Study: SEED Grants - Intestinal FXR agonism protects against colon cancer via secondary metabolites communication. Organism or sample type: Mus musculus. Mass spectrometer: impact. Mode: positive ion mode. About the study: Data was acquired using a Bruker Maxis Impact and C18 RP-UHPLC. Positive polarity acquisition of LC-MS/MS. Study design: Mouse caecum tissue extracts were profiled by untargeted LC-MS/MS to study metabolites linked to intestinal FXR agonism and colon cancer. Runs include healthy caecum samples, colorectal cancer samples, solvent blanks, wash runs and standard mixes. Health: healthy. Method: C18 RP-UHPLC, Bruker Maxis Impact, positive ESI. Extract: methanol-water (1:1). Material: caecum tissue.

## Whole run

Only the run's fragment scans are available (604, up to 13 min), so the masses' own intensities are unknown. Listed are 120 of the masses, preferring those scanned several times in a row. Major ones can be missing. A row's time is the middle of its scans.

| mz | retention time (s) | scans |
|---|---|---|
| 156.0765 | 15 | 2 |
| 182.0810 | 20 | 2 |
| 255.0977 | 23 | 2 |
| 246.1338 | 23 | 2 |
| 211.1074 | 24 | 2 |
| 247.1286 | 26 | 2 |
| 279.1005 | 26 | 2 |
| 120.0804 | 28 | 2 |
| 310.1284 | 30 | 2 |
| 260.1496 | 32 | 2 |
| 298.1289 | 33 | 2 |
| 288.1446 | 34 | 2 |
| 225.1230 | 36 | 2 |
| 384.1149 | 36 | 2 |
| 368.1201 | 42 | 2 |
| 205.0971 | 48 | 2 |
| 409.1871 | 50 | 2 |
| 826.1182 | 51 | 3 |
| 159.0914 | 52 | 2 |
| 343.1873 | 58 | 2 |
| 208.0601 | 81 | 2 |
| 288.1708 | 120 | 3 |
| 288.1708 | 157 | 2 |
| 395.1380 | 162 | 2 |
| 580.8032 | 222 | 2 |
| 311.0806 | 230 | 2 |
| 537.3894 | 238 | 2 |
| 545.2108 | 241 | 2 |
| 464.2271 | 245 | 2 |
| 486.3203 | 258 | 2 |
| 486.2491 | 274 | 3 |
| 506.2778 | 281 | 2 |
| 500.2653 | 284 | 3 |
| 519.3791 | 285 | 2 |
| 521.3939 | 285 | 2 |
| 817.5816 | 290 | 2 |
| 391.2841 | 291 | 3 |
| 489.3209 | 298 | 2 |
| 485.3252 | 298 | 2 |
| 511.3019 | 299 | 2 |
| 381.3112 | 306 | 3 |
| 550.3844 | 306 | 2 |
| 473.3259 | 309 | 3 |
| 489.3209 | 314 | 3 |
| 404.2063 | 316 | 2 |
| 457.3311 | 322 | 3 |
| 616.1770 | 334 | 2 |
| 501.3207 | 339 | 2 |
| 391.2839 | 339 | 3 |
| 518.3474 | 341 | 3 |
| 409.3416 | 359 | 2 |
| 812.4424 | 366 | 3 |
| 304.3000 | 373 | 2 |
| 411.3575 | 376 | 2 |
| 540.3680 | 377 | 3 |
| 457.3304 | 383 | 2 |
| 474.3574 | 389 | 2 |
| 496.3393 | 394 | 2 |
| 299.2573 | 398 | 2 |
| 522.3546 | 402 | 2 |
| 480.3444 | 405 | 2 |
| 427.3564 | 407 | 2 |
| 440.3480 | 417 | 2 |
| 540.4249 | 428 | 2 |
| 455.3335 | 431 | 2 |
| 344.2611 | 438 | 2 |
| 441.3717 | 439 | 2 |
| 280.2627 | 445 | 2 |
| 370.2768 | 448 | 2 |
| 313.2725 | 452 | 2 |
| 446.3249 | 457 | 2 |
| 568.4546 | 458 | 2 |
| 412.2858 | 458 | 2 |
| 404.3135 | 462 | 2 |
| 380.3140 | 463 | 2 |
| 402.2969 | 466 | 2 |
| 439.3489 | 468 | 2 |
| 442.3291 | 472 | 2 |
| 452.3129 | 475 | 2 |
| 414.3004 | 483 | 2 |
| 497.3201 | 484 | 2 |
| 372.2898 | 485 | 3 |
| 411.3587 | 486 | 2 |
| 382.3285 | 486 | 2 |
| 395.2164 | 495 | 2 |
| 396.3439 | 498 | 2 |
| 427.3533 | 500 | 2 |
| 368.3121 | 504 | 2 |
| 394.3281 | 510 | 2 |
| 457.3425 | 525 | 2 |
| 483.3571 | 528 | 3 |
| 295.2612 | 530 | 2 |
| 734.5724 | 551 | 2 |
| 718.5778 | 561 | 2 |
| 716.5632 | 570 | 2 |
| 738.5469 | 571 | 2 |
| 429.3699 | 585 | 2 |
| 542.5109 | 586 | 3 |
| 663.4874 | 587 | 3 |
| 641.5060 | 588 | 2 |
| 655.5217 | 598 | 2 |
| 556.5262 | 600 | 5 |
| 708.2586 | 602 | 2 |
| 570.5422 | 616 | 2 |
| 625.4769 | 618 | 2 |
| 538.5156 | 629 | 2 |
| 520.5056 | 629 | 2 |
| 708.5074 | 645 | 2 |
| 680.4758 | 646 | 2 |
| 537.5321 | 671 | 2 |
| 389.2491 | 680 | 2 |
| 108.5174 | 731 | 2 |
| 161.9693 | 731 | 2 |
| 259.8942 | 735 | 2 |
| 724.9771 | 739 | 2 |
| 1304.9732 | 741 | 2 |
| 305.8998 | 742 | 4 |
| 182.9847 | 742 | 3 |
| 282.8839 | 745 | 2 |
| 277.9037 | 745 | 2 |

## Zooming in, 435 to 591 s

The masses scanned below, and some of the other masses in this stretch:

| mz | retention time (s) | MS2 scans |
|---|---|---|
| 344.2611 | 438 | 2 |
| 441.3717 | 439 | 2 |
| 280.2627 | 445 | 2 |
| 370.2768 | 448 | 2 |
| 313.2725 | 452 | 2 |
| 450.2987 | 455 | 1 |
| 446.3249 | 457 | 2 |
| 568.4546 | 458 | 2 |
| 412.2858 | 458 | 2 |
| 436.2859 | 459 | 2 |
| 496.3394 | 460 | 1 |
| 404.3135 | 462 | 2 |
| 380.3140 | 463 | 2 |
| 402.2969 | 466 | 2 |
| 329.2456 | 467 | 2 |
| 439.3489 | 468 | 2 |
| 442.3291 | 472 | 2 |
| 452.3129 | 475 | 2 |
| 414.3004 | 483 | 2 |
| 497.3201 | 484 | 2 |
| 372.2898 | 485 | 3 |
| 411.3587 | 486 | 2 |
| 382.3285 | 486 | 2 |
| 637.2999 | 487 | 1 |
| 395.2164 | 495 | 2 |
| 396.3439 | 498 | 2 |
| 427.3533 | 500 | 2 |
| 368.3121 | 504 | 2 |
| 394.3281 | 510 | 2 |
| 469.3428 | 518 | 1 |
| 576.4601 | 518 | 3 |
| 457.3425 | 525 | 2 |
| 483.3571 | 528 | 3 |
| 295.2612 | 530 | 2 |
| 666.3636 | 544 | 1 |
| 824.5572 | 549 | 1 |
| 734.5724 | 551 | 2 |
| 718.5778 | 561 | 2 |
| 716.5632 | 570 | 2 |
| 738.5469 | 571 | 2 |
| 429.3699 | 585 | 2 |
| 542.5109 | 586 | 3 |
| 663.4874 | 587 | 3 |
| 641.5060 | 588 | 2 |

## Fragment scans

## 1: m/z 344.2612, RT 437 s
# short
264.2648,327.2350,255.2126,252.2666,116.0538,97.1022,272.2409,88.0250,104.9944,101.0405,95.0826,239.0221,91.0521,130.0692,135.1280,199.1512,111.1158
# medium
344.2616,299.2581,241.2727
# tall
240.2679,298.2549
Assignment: Ion C19H38NO2S+, likely [M+H]+ of C19H37NO2S; structure open. Class: Carboxylic acids and derivatives.
Structure candidates for C19H37NO2S [M+H]+, most likely first: CCCCCCCCCCCCCCCC1NC(C(=O)O)CS1 (in silico) (0.21); something else (0.79)

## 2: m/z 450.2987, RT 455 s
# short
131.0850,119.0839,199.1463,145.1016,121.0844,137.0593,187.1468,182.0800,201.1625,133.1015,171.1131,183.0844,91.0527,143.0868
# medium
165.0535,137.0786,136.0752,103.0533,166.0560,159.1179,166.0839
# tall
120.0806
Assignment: Tentative: FA 20:5 amide of phenylalanine (C29H39NO3, [M+H]+).

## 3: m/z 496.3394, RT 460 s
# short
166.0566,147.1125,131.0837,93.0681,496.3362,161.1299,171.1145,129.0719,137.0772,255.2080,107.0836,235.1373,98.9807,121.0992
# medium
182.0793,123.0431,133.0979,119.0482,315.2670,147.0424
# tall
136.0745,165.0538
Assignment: Ion C31H46NO4+, likely [M+H]+ of C31H45NO4; structure open. Class: Carboxylic acids and derivatives.

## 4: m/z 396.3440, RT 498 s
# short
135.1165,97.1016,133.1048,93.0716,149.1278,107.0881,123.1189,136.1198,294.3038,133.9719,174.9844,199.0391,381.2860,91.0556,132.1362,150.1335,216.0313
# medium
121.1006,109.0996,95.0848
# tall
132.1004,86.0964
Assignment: A weak lead: FA 18:1 amide of leucine, C24H45NO3, [M+H]+.

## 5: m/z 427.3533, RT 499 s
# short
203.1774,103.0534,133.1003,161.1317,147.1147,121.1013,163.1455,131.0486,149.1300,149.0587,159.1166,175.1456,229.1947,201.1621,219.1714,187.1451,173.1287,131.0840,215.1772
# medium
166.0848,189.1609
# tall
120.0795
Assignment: Candidate ion formulas, none certain: C24H47N2O4+ 0.62. Top candidate: [M+H]+ of C24H46N2O4. Low-mass fragments fit 161.1317 C12H17+, 159.1166 C12H15+, 121.1013 C9H13+.

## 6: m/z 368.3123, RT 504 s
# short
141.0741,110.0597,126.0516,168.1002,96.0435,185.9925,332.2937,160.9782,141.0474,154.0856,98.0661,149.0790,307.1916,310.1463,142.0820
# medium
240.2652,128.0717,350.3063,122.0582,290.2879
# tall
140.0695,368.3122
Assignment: Best ion formula, uncertain: C22H42NO3+. This scan alone may not settle the call.
Structure candidates for C22H41NO3 [M+H]+, most likely first: 3-O-acetylspectaline, CC(=O)CCCCCCCCCCCCC1CCC(OC(C)=O)C(C)N1 (0.10); something else (0.90)

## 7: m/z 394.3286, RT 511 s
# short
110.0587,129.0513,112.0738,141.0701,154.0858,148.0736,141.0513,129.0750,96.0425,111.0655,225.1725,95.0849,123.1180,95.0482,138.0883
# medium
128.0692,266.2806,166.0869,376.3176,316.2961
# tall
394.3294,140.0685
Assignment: The ion is C24H44NO3+.

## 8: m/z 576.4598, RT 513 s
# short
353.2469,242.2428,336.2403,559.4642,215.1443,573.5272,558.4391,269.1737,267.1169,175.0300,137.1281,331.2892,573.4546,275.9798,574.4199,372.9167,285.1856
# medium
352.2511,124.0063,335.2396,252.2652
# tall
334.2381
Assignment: Best ion formula, uncertain: C35H62NO5+.

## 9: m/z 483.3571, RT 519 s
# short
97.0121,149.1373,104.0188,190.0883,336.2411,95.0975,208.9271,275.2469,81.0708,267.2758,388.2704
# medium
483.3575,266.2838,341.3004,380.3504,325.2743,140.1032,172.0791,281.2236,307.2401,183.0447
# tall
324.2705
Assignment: Best ion formula, uncertain: C27H51N2O3S+. This scan alone may not settle the call.

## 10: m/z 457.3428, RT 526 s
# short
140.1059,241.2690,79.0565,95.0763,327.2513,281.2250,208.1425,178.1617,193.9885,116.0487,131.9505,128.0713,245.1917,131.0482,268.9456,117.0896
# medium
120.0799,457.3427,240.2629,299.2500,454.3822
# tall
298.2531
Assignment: Best ion formula, uncertain: C28H45N2O3+. This scan alone may not settle the call.

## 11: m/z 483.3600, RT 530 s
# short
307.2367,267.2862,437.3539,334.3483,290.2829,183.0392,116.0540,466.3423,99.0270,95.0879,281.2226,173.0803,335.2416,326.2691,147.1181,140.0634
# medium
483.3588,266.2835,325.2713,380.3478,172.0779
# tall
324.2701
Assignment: Ion C27H51N2O3S+, likely [M+H]+ of C27H50N2O3S; structure open.

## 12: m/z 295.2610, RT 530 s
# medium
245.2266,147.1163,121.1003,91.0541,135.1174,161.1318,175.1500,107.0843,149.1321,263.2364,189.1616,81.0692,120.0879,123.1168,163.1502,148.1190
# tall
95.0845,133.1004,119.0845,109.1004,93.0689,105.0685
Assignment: The ion is C19H35O2+. Class: Fatty Acyls.

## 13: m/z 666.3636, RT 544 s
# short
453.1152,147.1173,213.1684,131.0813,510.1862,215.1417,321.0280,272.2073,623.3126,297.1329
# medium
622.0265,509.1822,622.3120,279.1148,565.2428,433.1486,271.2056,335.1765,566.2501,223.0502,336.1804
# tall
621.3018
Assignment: Losses from the precursor: C2H7N to 621.3018. Low-mass fragments fit 147.1173 C11H15+.

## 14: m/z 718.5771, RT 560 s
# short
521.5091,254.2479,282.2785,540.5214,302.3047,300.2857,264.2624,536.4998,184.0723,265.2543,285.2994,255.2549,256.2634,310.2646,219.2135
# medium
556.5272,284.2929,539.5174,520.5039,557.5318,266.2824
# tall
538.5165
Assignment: Probably HexCer 34:0;O3, C40H79NO9, as [M+H]+.

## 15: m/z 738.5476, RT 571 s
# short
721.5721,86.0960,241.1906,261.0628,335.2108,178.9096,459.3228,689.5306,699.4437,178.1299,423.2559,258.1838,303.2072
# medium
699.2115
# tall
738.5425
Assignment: Best ion formula, uncertain: C42H77NO7P+. This scan alone may not settle the call.

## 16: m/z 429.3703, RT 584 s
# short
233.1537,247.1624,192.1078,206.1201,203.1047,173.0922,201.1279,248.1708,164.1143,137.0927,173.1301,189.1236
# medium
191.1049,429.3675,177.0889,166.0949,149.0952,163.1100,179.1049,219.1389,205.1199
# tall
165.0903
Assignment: Best ion formula, uncertain: C29H49O2+.

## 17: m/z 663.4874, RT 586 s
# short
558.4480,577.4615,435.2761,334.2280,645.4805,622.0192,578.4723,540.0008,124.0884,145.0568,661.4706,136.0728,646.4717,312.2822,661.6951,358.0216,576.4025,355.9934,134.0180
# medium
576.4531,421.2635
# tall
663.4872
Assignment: Ion C36H68N2NaO7+, likely [M+Na]+ of C36H68N2O7; structure open. This scan alone may not settle the call.
Structure candidates for C36H68N2O7 [M+Na]+, most likely first: CC(C)CCCCCCCCCCCC(=O)OC(CCCCCCCCCCC(C)C)CC(=O)NCC(=O)NC(CO)C(=O)O (0.25); NAGlySer 15:0/16:0, CCCCCCCCCCCCCCC(=O)OC(CCCCCCCC)CCCCCCC(=O)NCC(=O)NC(CO)C(=O)O (0.12); Topostin D (D640), CCCCCCCCCCCCCC(CC(=O)NCC(=O)NC(CO)C(=O)O)OC(=O)CCCCCCCCCCCC(C)C (0.09); something else (0.54)

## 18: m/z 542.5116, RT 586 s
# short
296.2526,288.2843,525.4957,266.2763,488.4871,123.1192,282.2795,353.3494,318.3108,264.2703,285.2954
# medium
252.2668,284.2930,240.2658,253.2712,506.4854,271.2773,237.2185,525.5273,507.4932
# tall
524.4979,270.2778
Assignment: The ion is C33H68NO4+. This scan alone may not settle the call.

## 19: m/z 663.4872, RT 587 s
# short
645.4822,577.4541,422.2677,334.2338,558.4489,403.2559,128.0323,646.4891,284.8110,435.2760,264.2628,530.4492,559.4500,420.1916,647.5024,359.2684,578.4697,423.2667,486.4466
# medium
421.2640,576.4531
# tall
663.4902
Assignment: [M+Na]+ of C36H68N2O7; a weak lead is Topostin D (D640), CCCCCCCCCCCCCC(CC(=O)NCC(=O)NC(CO)C(=O)O)OC(=O)CCCCCCCCCCCC(C)C or something close to it.

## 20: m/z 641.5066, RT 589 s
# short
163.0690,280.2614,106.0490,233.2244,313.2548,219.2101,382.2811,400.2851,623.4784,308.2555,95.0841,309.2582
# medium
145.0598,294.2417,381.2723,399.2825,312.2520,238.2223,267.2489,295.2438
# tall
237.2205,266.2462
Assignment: Elutes with scan 19, and the two masses fit one molecule, C36H68N2O7, as [M+Na]+ there and [M+H]+ here. The ion is then C36H69N2O7+.
Structure candidates for C36H68N2O7 [M+H]+, most likely first: CC(C)CCCCCCCCCCCC(=O)OC(CCCCCCCCCCC(C)C)CC(=O)NCC(=O)NC(CO)C(=O)O (0.09); Topostin D (D640), CCCCCCCCCCCCCC(CC(=O)NCC(=O)NC(CO)C(=O)O)OC(=O)CCCCCCCCCCCC(C)C (0.09); NAGlySer 15:0/16:0, CCCCCCCCCCCCCCC(=O)OC(CCCCCCCC)CCCCCCC(=O)NCC(=O)NC(CO)C(=O)O (0.05); something else (0.77)

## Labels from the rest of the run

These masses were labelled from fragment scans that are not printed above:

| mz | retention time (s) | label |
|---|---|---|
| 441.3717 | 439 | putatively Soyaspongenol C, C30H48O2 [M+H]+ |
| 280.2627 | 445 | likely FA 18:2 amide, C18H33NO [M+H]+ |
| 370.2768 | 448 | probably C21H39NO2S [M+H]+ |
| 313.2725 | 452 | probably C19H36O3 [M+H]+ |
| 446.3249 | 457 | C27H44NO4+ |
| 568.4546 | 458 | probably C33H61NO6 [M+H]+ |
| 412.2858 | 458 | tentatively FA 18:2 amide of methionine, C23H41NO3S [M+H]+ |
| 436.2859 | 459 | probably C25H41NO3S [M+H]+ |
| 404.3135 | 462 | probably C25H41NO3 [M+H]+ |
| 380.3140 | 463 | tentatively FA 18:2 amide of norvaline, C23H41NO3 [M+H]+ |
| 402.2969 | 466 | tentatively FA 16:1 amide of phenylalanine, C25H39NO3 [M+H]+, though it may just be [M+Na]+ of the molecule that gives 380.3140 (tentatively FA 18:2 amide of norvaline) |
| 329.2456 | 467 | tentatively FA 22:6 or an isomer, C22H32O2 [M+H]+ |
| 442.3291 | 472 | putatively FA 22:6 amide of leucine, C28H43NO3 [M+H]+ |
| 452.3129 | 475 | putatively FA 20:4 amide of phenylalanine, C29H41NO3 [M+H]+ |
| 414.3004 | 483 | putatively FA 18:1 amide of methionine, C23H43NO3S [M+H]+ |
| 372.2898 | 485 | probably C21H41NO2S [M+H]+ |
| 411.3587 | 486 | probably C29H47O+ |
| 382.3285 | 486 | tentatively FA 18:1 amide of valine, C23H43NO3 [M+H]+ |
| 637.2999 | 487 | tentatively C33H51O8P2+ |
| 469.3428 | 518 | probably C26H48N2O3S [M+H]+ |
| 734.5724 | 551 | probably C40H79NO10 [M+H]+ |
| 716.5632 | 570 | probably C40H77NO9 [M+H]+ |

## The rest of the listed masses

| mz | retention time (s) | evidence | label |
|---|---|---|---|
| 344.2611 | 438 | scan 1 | probably C19H37NO2S [M+H]+ |
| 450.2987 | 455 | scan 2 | tentatively FA 20:5 amide of phenylalanine or an isomer, C29H39NO3 [M+H]+ |
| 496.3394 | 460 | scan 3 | probably C31H45NO4 [M+H]+ |
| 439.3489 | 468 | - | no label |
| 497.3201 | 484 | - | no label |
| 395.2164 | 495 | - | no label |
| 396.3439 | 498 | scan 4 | tentatively FA 18:1 amide of leucine, C24H45NO3 [M+H]+ |
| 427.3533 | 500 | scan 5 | no label |
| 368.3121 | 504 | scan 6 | tentatively C22H42NO3+ |
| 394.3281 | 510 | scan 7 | probably C24H44NO3+ |
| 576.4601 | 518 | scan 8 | tentatively C35H62NO5+ |
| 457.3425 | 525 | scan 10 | tentatively C28H45N2O3+ |
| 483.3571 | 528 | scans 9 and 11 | probably C27H50N2O3S [M+H]+ |
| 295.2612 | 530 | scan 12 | C19H35O2+ |
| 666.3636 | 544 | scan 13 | no label |
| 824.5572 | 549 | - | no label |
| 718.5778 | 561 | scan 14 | likely HexCer 34:0;O3, C40H79NO9 [M+H]+ |
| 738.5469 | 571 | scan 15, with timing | tentatively C42H77NO7P+, though it may just be [M+Na]+ of the molecule that gives 716.5632 (C40H77NO9) |
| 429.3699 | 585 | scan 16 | tentatively C29H49O2+ |
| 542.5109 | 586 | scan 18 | probably C33H68NO4+ |
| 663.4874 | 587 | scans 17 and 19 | tentatively Topostin D (D640) or an isomer, C36H68N2O7 [M+Na]+ |
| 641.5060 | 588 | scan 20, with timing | probably [M+H]+ of the molecule that gives 663.4874 (tentatively Topostin D (D640) or an isomer) |

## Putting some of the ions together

- At 587 s, 2 masses probably come from one molecule, tentatively Topostin D (D640) or an isomer (C36H68N2O7): 663.4874 [M+Na]+ and 641.5060 [M+H]+.